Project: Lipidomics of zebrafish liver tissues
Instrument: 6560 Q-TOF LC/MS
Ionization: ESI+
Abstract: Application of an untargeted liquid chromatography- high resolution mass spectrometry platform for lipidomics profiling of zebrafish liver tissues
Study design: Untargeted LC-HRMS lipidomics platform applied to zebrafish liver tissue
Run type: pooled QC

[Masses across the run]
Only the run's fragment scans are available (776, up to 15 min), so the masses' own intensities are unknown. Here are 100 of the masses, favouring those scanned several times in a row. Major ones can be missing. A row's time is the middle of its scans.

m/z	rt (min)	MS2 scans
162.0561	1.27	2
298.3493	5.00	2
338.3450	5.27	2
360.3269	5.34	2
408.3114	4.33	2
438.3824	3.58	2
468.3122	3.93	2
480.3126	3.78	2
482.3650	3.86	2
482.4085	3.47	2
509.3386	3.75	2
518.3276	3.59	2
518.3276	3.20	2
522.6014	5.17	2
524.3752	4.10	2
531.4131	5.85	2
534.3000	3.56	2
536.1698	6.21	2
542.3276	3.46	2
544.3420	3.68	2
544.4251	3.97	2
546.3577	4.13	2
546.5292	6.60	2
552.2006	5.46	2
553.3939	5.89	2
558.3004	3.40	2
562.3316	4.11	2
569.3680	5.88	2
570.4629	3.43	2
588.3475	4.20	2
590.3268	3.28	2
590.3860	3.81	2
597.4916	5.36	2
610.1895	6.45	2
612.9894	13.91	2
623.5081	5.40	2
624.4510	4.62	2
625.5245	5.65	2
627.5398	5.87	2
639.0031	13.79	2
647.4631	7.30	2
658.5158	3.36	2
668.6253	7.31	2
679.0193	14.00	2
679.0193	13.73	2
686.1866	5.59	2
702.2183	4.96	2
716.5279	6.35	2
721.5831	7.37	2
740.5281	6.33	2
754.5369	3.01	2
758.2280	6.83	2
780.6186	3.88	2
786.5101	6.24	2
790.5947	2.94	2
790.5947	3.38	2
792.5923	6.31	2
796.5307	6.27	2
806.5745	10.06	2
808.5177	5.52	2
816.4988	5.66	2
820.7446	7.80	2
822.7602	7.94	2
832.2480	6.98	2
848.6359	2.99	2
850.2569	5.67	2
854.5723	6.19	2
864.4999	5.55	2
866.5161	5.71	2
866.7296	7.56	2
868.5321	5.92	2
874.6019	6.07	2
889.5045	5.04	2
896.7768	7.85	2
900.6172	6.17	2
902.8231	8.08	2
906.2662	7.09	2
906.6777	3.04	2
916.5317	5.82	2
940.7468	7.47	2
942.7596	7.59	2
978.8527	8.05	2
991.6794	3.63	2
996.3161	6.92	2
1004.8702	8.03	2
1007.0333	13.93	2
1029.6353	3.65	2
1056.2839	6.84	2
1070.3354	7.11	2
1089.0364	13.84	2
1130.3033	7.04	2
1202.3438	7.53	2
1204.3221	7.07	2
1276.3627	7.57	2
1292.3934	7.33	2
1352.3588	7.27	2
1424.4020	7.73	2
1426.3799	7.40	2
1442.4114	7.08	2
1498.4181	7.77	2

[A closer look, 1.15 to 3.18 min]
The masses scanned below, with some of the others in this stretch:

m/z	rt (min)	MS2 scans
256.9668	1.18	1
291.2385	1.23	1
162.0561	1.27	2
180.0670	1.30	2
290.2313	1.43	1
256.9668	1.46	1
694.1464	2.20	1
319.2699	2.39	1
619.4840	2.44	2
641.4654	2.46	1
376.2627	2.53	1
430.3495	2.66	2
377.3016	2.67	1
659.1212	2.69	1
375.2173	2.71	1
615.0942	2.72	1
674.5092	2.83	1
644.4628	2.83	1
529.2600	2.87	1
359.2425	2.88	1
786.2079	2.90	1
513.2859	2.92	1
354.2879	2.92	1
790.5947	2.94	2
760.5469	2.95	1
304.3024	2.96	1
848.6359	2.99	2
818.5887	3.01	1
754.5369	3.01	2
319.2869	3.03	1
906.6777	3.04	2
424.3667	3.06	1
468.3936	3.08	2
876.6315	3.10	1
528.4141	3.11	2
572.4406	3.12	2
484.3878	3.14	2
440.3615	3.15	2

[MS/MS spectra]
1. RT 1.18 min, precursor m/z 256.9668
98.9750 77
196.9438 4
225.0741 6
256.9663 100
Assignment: Reads as inorganic or metal-containing ion. This scan alone may not settle the call. Estimated probability 0.78.

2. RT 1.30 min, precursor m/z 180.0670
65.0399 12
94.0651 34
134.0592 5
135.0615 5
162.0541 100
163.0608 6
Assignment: Tentatively 3-acetamidobenzoic acid, CC(=O)Nc1cccc(C(=O)O)c1 (C9H9NO3, [M+H]+). Estimated probability 0.52.
Candidates for C9H9NO3 [M+H]+, with the chance of each: 3-acetamidobenzoic acid, CC(=O)Nc1cccc(C(=O)O)c1 (0.52); none of these (0.48)
Annotated peaks: 94.0651: C6H8N+ (C3H2O3 lost); 134.0592: C8H8NO+ (CH2O2 lost); 162.0541: C9H8NO2+ (H2O lost)

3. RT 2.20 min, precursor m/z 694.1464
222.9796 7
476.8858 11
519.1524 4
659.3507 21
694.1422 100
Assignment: Ion formula probably C36H31N3O6P3+. This scan alone may not settle the call.

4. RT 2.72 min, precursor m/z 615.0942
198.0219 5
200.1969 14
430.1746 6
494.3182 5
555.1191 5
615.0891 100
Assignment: Ion formula probably C23H24BrN10O4S+.

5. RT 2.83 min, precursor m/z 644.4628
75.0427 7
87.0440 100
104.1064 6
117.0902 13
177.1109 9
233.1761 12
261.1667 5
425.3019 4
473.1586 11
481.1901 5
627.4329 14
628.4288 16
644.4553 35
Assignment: Ion formula probably C31H66NO12+. The call may need more than this one scan. Estimated probability 0.68.
Annotated peaks: 87.0440: C4H7O2+; 117.0902: C6H13O2+; 233.1761: C15H23NO+•; 627.4329: C31H63O12+ (NH3 lost); 628.4288: C30H62NO12+ (CH4 lost); 644.4553: C31H66NO12+ precursor

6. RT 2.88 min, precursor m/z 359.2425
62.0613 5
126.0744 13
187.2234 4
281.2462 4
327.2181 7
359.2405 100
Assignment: Ion formula probably C17H36NaO6+. Another ion of the same compound would help confirm this.

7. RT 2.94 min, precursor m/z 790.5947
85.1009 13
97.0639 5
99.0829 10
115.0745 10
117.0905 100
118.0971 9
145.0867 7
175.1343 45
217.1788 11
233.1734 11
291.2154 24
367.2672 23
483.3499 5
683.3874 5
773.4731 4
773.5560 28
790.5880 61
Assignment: [M+NH4]+ of C39H80O14, probably CC(O)COC(C)COC(C)COC(C)COC(C)COC(C)COC(C)COC(C)COC(C)COC(C)COC(C)COC(C)COC(C)CO. Estimated probability 0.71. Likely class: Organooxygen compounds.
Candidates for C39H80O14 [M+NH4]+, with the chance of each: CC(O)COC(C)COC(C)COC(C)COC(C)COC(C)COC(C)COC(C)COC(C)COC(C)COC(C)COC(C)COC(C)CO (0.71); none of these (0.29)
Annotated peaks: 85.1009: C6H13+; 97.0639: C6H9O+; 115.0745: C6H11O2+; 117.0905: C6H13O2+; 145.0867: C7H13O3+; 217.1788: C12H25O3+; 233.1734: C12H25O4+; 291.2154: C15H31O5+; 367.2672: C18H39O7+; 483.3499: C24H51O9+; 790.5880: C39H84NO14+ precursor

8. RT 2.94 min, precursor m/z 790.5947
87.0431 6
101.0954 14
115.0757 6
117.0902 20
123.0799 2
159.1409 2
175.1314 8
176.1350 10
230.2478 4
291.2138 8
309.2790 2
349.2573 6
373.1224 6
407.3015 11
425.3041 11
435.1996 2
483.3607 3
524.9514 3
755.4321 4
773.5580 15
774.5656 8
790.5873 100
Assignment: [M+NH4]+ of C39H80O14, probably CC(O)COC(C)COC(C)COC(C)COC(C)COC(C)COC(C)COC(C)COC(C)COC(C)COC(C)COC(C)COC(C)CO. Estimated probability 0.71. Likely class: Organooxygen compounds. This scan alone may not settle the call.
Candidates for C39H80O14 [M+NH4]+, with the chance of each: CC(O)COC(C)COC(C)COC(C)COC(C)COC(C)COC(C)COC(C)COC(C)COC(C)COC(C)COC(C)COC(C)CO (0.71); none of these (0.29)
Annotated peaks: 87.0431: C4H7O2+; 101.0954: C6H13O+; 115.0757: C6H11O2+; 117.0902: C6H13O2+; 123.0799: C8H11O+; 230.2478: C14H32NO+; 309.2790: C20H37O2+; 349.2573: C18H37O6+; 407.3015: C21H43O7+; 425.3041: C28H41O3+; 773.5580: C39H81O14+ (NH3 lost); 790.5873: C39H84NO14+ precursor

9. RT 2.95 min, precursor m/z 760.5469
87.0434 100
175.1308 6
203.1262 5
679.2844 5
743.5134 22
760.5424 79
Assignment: Losses from the precursor: NH3 to 743.5134. Low-mass fragments fit 87.0434 C4H7O2+.

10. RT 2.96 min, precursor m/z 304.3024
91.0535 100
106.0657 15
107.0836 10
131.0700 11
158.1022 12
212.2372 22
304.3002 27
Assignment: Tentatively Benzododecinium, CCCCCCCCCCCC[N+](C)(C)Cc1ccccc1 or a related isomer (C21H38N, [M]+). Estimated probability 0.58. Likely class: Benzene and substituted derivatives.
Annotated peaks: 91.0535: C7H7+; 106.0657: C7H8N+; 212.2372: C14H30N+ (C7H8 lost); 304.3002: C21H38N+ precursor

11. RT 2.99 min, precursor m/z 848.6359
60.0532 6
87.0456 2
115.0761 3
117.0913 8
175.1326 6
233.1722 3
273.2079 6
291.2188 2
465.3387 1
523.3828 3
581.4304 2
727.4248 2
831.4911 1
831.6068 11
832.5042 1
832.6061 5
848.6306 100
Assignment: Ion formula probably C42H90NO15+. This scan alone may not settle the call. Estimated probability 0.78.
Annotated peaks: 115.0761: C6H11O2+; 117.0913: C6H13O2+; 175.1326: C9H19O3+; 273.2079: C18H27NO+•; 291.2188: C18H29NO2+•; 465.3387: C34H43N+•; 831.6068: C42H87O15+ (NH3 lost); 848.6306: C42H90NO15+ precursor

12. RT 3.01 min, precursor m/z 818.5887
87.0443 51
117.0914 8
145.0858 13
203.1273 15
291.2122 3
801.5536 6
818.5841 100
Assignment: Losses from the precursor: NH3 to 801.5536. Low-mass fragments fit 117.0914 C6H13O2+, 87.0443 C4H7O2+.

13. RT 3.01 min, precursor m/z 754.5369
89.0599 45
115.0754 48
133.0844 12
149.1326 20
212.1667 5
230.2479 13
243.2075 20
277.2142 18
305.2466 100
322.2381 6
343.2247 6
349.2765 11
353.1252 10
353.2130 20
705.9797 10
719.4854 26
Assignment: Low-mass fragments fit 149.1326 C11H17+, 115.0754 C6H11O2+, 89.0599 C4H9O2+.

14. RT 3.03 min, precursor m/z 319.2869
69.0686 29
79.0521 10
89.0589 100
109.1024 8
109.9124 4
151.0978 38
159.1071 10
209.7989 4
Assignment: Likely formula C18H38O4 ([M+H]+, ion C18H39O4+). Estimated probability 0.72. Likely class: Organooxygen compounds.

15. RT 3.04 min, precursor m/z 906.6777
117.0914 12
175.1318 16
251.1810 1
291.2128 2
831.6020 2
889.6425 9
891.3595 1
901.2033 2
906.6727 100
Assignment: [M+NH4]+ of C45H92O16, probably CC(O)COC(C)COC(C)COC(C)COC(C)COC(C)COC(C)COC(C)COC(C)COC(C)COC(C)COC(C)COC(C)COC(C)COC(C)CO. Estimated probability 0.72. Likely class: Organooxygen compounds. This scan alone may not settle the call.
Candidates for C45H92O16 [M+NH4]+, with the chance of each: CC(O)COC(C)COC(C)COC(C)COC(C)COC(C)COC(C)COC(C)COC(C)COC(C)COC(C)COC(C)COC(C)COC(C)COC(C)CO (0.72); none of these (0.28)
Annotated peaks: 117.0914: C6H13O2+; 175.1318: C9H19O3+; 831.6020: C42H87O15+ (C3H9NO lost); 889.6425: C45H93O16+ (NH3 lost); 906.6727: C45H96NO16+ precursor

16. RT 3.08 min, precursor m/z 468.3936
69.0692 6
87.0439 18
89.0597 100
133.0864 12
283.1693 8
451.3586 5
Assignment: Likely formula C24H50O7 ([M+NH4]+, ion C24H54NO7+). Estimated probability 0.84. Likely class: Organooxygen compounds.
Candidates for C24H50O7 [M+NH4]+, with the chance of each: Hexaethylene glycol monododecyl ether, CCCCCCCCCCCCOCCOCCOCCOCCOCCOCCO (0.09); CCCCCCCCCCC(C)OCCOCCOCCOCCOCCOCCO (in silico) (0.05); CCCCCCCC(CCCC)OCCOCCOCCOCCOCCOCCO (0.04); none of these (0.82)
Annotated peaks: 69.0692: C5H9+; 87.0439: C4H7O2+

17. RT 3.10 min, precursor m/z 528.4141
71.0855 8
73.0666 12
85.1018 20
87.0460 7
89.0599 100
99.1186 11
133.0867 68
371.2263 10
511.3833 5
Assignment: Tentatively CCCCCCCCCCOCCOCCOCCOCCOCCOCCOCCOCCO or a related isomer (C26H54O9, [M+NH4]+). Estimated probability 0.69. Likely class: Organooxygen compounds.
Annotated peaks: 71.0855: C5H11+; 85.1018: C6H13+; 89.0599: C4H9O2+; 133.0867: C6H13O3+; 371.2263: C16H35O9+; 511.3833: C26H55O9+ (NH3 lost)

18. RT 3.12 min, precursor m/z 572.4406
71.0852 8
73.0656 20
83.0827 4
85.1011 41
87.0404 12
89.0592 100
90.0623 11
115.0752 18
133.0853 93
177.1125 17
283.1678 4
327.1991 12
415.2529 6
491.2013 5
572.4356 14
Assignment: Tentatively CCCCCCCCCCOCCOCCOCCOCCOCCOCCOCCOCCOCCO or a related isomer (C28H58O10, [M+NH4]+). Estimated probability 0.52. Likely class: Organooxygen compounds.
Candidates for C28H58O10 [M+NH4]+, with the chance of each: CCCCCCCCCCOCCOCCOCCOCCOCCOCCOCCOCCOCCO (0.32); CC(C)CCCCCCCOCCOCCOCCOCCOCCOCCOCCOCCOCCO (0.04); none of these (0.64)
Annotated peaks: 71.0852: C5H11+; 73.0656: C4H9O+; 85.1011: C6H13+; 89.0592: C4H9O2+; 115.0752: C6H11O2+; 133.0853: C6H13O3+; 177.1125: C8H17O4+; 283.1678: C19H23O2+; 415.2529: C18H39O10+; 572.4356: C28H62NO10+ precursor

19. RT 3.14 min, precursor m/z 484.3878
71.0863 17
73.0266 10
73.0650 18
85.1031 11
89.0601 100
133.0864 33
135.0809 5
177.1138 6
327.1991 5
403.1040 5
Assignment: Tentatively CCCCCCCCCCOCCOCCOCCOCCOCCOCCOCCO or a related isomer (C24H50O8, [M+NH4]+). Estimated probability 0.53. Likely class: Organooxygen compounds.
Candidates for C24H50O8 [M+NH4]+, with the chance of each: CCCCCCCCCCOCCOCCOCCOCCOCCOCCOCCO (0.38); none of these (0.62)
Annotated peaks: 71.0863: C5H11+; 73.0650: C4H9O+; 89.0601: C4H9O2+; 133.0864: C6H13O3+; 135.0809: C9H11O+

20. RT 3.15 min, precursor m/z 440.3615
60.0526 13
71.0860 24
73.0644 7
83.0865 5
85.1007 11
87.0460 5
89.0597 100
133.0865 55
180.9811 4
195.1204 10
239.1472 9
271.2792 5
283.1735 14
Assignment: Tentatively CCCCCCCCCCOCCOCCOCCOCCOCCOCCO or a related isomer (C22H46O7, [M+NH4]+). Estimated probability 0.60. Likely class: Organooxygen compounds.
Annotated peaks: 71.0860: C5H11+; 73.0644: C4H9O+; 85.1007: C6H13+; 89.0597: C4H9O2+; 133.0865: C6H13O3+; 283.1735: C12H27O7+

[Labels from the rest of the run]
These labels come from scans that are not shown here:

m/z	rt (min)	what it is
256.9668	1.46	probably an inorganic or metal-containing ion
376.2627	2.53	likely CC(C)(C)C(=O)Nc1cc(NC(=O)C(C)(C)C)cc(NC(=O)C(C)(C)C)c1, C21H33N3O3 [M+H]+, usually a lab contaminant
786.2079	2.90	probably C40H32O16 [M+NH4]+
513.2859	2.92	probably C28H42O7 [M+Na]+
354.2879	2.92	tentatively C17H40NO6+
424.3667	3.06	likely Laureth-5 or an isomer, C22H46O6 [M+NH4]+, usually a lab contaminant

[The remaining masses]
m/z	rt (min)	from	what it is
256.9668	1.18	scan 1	probably an inorganic or metal-containing ion
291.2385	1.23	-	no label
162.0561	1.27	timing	probably [M+H-H2O]+ of the molecule that gives 180.0670 (tentatively 3-acetamidobenzoic acid)
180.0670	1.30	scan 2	tentatively 3-acetamidobenzoic acid, C9H9NO3 [M+H]+
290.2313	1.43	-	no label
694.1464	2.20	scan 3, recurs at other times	tentatively C36H31N3O6P3+ (perhaps background, or a peak's tail)
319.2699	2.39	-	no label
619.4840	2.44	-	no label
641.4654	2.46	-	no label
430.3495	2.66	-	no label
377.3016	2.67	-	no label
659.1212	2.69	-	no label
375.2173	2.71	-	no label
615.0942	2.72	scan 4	tentatively C23H24BrN10O4S+
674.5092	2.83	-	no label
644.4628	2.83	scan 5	tentatively C31H66NO12+
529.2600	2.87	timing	probably [M+K]+ of the molecule that gives 513.2859 (C28H42O7)
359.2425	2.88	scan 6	tentatively C17H36NaO6+
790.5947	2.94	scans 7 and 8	likely CC(O)COC(C)COC(C)COC(C)COC(C)COC(C)COC(C)COC(C)COC(C)COC(C)COC(C)COC(C)COC(C)CO, C39H80O14 [M+NH4]+, usually a lab contaminant
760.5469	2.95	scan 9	no label
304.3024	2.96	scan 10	tentatively Benzododecinium or an isomer, C21H38N [M]+, usually a lab contaminant
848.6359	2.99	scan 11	tentatively C42H90NO15+
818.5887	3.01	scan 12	no label
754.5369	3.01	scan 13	no label
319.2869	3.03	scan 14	probably C18H38O4 [M+H]+
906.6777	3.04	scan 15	likely CC(O)COC(C)COC(C)COC(C)COC(C)COC(C)COC(C)COC(C)COC(C)COC(C)COC(C)COC(C)COC(C)COC(C)COC(C)CO, C45H92O16 [M+NH4]+, usually a lab contaminant
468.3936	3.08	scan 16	probably C24H50O7 [M+NH4]+
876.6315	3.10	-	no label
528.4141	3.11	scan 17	tentatively CCCCCCCCCCOCCOCCOCCOCCOCCOCCOCCOCCO or an isomer, C26H54O9 [M+NH4]+, usually a lab contaminant
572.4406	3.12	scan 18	tentatively CCCCCCCCCCOCCOCCOCCOCCOCCOCCOCCOCCOCCO or an isomer, C28H58O10 [M+NH4]+, usually a lab contaminant
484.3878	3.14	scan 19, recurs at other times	tentatively CCCCCCCCCCOCCOCCOCCOCCOCCOCCOCCO or an isomer, C24H50O8 [M+NH4]+, usually a lab contaminant (perhaps background, or a peak's tail)
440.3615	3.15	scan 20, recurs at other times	tentatively CCCCCCCCCCOCCOCCOCCOCCOCCOCCO or an isomer, C22H46O7 [M+NH4]+, usually a lab contaminant (perhaps background, or a peak's tail)

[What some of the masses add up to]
- At 1.30 min, 2 masses probably come from one molecule, tentatively 3-acetamidobenzoic acid (C9H9NO3): 180.0670 [M+H]+ and 162.0561 [M+H-H2O]+.
- At 2.92 min, 2 masses probably come from one molecule, C28H42O7: 513.2859 [M+Na]+ and 529.2600 [M+K]+.